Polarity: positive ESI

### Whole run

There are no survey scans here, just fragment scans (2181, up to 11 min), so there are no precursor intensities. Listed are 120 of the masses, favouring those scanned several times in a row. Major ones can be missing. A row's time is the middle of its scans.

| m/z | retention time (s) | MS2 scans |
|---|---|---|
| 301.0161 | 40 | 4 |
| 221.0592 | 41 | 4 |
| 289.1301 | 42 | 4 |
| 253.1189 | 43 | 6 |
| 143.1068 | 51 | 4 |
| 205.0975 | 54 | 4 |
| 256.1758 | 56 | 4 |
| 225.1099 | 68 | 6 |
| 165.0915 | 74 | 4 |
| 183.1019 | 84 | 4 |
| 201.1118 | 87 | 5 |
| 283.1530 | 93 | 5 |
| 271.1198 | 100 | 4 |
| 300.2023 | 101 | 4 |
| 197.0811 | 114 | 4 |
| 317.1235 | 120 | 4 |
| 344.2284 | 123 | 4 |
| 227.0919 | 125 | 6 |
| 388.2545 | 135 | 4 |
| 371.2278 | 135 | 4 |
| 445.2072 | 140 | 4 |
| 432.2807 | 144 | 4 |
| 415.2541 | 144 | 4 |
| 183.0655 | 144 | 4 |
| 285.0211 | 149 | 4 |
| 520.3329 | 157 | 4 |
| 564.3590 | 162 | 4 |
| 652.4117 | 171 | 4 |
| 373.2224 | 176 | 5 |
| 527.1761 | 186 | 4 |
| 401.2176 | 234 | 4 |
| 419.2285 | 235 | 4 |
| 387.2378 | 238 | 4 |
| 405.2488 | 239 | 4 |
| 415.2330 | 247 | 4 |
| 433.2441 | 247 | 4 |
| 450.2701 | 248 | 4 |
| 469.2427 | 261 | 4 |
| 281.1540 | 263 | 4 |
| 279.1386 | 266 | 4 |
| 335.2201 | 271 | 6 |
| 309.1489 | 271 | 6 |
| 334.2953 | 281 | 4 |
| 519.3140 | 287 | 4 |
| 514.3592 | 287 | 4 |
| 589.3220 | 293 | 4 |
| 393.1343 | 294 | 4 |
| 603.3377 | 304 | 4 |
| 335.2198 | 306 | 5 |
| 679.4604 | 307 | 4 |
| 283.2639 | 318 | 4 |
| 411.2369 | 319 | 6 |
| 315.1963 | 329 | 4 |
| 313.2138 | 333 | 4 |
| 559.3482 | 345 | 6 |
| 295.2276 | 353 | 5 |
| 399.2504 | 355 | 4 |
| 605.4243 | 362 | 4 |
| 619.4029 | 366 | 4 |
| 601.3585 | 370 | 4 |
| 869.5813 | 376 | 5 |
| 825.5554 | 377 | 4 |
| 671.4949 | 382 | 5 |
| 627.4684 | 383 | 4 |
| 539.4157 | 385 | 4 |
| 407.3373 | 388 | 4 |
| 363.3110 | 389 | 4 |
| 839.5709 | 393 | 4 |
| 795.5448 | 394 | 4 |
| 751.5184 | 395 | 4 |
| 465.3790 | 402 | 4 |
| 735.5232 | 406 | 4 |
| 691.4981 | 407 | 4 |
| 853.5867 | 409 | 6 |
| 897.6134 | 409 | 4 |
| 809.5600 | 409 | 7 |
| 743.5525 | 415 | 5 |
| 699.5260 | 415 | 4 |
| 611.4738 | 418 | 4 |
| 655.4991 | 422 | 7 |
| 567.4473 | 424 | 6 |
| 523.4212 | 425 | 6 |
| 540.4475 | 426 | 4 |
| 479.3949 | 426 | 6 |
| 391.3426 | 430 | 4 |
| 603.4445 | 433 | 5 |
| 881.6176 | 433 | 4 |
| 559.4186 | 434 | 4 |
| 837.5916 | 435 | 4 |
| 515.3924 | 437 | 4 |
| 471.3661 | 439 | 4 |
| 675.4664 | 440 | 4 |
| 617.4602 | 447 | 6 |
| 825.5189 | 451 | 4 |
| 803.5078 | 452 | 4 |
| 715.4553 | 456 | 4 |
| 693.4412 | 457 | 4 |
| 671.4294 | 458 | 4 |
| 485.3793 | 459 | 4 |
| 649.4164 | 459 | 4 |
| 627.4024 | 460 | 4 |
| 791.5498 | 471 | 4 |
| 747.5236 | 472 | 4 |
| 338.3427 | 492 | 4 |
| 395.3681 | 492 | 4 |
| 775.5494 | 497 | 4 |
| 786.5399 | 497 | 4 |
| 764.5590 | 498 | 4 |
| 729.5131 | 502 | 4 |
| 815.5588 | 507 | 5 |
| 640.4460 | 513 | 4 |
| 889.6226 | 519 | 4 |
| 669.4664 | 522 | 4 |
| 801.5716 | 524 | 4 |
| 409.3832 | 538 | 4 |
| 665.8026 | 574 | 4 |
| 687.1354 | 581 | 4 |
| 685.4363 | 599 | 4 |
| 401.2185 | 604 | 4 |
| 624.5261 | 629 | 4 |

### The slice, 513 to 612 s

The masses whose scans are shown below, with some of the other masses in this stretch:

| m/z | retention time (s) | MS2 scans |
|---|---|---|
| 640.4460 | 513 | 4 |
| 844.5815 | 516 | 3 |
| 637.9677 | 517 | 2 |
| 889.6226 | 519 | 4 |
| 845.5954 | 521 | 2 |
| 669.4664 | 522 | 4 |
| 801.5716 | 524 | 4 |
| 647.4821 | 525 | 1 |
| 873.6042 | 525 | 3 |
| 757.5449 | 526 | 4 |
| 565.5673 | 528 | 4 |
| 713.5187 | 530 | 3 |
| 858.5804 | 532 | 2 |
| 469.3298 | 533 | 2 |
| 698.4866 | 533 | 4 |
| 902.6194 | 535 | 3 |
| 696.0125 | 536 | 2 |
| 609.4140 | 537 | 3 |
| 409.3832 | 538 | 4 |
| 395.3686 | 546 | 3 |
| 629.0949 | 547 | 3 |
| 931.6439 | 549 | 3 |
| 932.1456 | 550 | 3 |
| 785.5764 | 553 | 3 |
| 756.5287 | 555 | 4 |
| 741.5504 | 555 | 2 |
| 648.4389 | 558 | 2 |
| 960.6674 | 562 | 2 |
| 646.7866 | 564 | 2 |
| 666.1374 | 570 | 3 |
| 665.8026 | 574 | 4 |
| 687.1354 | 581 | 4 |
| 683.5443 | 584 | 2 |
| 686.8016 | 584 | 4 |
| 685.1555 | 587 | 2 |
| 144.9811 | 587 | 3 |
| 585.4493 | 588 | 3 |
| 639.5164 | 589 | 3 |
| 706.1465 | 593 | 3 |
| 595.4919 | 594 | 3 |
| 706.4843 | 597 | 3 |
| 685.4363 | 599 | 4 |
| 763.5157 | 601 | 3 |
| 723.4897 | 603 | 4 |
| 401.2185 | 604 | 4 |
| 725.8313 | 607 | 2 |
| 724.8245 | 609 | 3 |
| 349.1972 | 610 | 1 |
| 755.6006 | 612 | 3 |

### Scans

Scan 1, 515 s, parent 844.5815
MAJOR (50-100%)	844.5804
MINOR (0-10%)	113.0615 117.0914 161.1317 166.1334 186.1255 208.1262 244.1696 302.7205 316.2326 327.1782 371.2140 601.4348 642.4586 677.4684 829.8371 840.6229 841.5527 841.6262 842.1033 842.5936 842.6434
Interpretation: Best ion formula, uncertain: C47H84NNaO8P+. Another ion of the same compound would help confirm this.

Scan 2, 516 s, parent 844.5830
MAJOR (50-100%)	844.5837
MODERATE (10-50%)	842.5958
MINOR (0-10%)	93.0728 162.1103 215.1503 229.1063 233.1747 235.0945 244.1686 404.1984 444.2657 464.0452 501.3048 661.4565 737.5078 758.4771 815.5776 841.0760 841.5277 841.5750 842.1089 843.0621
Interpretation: Best ion formula, uncertain: C47H84NNaO8P+. Another ion of the same compound would help confirm this.

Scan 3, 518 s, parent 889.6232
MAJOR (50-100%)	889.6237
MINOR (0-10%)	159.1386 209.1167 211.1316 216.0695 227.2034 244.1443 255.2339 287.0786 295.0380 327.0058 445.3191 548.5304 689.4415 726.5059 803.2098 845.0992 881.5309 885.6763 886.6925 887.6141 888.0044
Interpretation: Best ion formula, uncertain: C46H90NaO14+. This scan alone may not settle the call.

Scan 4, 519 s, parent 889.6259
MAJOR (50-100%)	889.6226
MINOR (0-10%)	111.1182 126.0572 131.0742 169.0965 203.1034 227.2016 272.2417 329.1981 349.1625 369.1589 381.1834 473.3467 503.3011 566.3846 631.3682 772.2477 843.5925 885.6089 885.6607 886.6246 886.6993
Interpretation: Best ion formula, uncertain: C46H90NaO14+. This scan alone may not settle the call.

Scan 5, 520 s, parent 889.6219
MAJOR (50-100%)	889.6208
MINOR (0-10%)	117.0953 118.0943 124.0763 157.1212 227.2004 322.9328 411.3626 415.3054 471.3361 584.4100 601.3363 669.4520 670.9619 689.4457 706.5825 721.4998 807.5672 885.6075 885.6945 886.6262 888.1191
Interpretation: Best ion formula, uncertain: C46H90NaO14+. This scan alone may not settle the call.

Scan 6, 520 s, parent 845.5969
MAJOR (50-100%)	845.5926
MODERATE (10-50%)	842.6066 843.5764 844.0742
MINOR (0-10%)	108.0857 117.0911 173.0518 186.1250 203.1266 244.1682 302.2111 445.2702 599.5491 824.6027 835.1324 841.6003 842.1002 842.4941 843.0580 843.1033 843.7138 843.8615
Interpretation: Best ion formula, uncertain: C44H86NaO13+. This scan alone may not settle the call.

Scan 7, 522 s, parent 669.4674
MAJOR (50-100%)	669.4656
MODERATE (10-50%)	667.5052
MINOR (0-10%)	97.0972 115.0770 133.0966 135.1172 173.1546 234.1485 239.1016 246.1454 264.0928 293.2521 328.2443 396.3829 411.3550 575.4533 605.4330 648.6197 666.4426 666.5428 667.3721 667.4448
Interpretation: Fragments with one fitting formula: 135.1172 C10H15+, 133.0966 C5H13N2O2+.

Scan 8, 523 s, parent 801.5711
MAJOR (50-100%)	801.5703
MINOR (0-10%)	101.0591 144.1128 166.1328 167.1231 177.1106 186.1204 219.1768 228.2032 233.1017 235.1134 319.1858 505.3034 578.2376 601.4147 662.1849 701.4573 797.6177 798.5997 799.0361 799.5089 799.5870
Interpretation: Best ion formula, uncertain: C42H82NaO12+. This scan alone may not settle the call.

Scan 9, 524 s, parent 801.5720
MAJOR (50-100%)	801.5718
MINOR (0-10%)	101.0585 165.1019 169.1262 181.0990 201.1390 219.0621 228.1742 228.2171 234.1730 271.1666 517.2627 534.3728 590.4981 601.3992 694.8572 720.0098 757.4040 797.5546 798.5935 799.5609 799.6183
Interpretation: Best ion formula, uncertain: C42H82NaO12+. This scan alone may not settle the call.

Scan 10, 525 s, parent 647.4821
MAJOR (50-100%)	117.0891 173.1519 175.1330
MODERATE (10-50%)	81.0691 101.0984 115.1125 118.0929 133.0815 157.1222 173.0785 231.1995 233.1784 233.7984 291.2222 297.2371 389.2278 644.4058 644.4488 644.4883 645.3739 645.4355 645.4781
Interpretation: Fragments with one fitting formula: 157.1222 C9H17O2+, 81.0691 C6H9+.

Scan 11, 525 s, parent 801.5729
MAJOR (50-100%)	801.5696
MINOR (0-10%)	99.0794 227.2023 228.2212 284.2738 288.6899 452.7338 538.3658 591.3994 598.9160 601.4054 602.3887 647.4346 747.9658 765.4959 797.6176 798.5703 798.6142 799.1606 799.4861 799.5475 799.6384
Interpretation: Best ion formula, uncertain: C42H82NaO12+. This scan alone may not settle the call.

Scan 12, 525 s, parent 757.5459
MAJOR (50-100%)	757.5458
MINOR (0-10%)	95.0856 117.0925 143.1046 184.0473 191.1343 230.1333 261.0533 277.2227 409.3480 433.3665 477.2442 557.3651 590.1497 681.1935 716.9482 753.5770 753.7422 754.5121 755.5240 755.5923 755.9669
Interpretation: Best ion formula, uncertain: C40H78NaO11+. Another ion of the same compound would help confirm this.

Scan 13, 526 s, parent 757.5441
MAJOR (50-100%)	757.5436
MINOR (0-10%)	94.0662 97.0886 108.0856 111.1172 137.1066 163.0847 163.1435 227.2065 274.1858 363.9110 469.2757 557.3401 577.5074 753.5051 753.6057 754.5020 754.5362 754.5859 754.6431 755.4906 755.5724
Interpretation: Best ion formula, uncertain: C40H78NaO11+. Another ion of the same compound would help confirm this.

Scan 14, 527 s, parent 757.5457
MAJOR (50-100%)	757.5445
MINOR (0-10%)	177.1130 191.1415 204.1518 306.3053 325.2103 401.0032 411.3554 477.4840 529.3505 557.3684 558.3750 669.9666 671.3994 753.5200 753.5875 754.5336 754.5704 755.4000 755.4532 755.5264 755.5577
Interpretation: Best ion formula, uncertain: C40H78NaO11+. Another ion of the same compound would help confirm this.

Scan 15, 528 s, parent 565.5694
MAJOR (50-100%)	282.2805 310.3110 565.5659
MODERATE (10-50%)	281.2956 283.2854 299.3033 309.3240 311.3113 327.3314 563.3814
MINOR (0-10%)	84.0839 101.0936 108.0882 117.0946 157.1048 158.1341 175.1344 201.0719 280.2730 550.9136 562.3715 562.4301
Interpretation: Composition C36H73N2O2+; not identified further. This scan alone may not settle the call.

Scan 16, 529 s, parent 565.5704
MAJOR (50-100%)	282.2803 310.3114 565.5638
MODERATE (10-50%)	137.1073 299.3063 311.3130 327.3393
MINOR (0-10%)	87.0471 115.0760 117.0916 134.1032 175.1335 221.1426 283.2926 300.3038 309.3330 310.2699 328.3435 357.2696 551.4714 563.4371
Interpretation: Composition C36H73N2O2+; not identified further. This scan alone may not settle the call.

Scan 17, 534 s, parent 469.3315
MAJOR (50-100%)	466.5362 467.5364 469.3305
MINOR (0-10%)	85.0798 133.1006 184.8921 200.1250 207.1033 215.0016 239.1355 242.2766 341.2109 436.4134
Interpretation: Best ion formula, uncertain: C30H45O4+. Some main peaks are unassigned, so the spectrum may be mixed.

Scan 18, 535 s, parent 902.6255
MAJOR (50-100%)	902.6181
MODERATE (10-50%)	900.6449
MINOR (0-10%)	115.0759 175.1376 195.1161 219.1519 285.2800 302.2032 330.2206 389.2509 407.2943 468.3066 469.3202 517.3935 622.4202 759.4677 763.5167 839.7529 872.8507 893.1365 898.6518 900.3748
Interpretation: Fragments with one fitting formula: 115.0759 C6H11O2+.

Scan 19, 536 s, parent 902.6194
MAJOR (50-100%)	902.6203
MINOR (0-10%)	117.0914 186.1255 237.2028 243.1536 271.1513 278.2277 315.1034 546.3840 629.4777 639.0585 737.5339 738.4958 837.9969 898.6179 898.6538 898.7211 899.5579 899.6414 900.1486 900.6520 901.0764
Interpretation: Fragments with one fitting formula: 117.0914 C6H13O2+.

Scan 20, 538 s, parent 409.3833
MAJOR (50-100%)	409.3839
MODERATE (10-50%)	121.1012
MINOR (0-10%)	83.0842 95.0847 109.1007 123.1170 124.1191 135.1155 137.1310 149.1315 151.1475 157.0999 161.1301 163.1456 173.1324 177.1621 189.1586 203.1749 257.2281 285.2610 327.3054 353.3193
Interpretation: Composition C30H49+; not identified further.

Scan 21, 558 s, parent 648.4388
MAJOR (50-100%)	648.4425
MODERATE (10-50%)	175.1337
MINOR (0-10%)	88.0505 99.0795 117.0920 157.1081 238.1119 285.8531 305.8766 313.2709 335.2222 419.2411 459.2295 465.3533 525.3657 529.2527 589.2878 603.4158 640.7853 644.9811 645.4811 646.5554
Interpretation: Mass differences fit CH3NO to 603.4158. Fragments with one fitting formula: 157.1081 C6H13N4O+.

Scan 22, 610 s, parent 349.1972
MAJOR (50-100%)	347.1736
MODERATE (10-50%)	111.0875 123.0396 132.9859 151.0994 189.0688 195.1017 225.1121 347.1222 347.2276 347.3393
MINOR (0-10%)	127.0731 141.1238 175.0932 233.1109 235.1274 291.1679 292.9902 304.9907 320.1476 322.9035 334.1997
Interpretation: Unassigned.

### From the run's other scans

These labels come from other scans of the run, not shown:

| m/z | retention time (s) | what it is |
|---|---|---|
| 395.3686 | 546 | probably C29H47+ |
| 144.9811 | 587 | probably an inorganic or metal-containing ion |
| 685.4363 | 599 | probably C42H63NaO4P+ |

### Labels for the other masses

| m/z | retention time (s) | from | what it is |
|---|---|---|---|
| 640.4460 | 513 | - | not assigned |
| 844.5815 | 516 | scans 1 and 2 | tentatively C47H84NNaO8P+ |
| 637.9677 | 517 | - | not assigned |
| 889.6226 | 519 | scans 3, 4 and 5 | tentatively C46H90NaO14+ |
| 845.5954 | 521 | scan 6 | tentatively C44H86NaO13+ |
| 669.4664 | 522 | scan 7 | not assigned |
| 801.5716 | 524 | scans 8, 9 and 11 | tentatively C42H82NaO12+ |
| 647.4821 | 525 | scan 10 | not assigned |
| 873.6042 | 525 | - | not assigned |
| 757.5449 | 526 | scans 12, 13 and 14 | tentatively C40H78NaO11+ |
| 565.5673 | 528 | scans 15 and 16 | probably C36H73N2O2+ |
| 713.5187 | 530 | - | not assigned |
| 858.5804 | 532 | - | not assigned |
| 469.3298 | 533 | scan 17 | tentatively C30H45O4+ (the spectrum may be mixed) |
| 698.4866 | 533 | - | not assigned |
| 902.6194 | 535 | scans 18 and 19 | not assigned |
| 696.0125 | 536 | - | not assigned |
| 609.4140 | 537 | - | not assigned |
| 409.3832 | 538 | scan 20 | probably C30H49+ |
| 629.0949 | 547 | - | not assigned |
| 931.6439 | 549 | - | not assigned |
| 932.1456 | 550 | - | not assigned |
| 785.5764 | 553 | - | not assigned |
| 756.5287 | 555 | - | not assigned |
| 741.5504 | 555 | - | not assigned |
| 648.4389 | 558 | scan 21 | not assigned |
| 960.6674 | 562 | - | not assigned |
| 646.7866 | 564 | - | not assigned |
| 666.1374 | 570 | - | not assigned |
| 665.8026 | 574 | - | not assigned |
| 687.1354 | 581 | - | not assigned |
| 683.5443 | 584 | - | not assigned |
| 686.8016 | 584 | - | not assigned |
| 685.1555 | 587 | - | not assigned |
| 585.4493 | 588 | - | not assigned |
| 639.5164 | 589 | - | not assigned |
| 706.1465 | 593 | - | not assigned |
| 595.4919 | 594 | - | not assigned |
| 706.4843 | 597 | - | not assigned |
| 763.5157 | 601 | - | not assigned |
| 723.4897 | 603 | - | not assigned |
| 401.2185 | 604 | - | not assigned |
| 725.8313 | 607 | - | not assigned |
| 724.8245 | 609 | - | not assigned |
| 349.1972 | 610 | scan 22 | not assigned |
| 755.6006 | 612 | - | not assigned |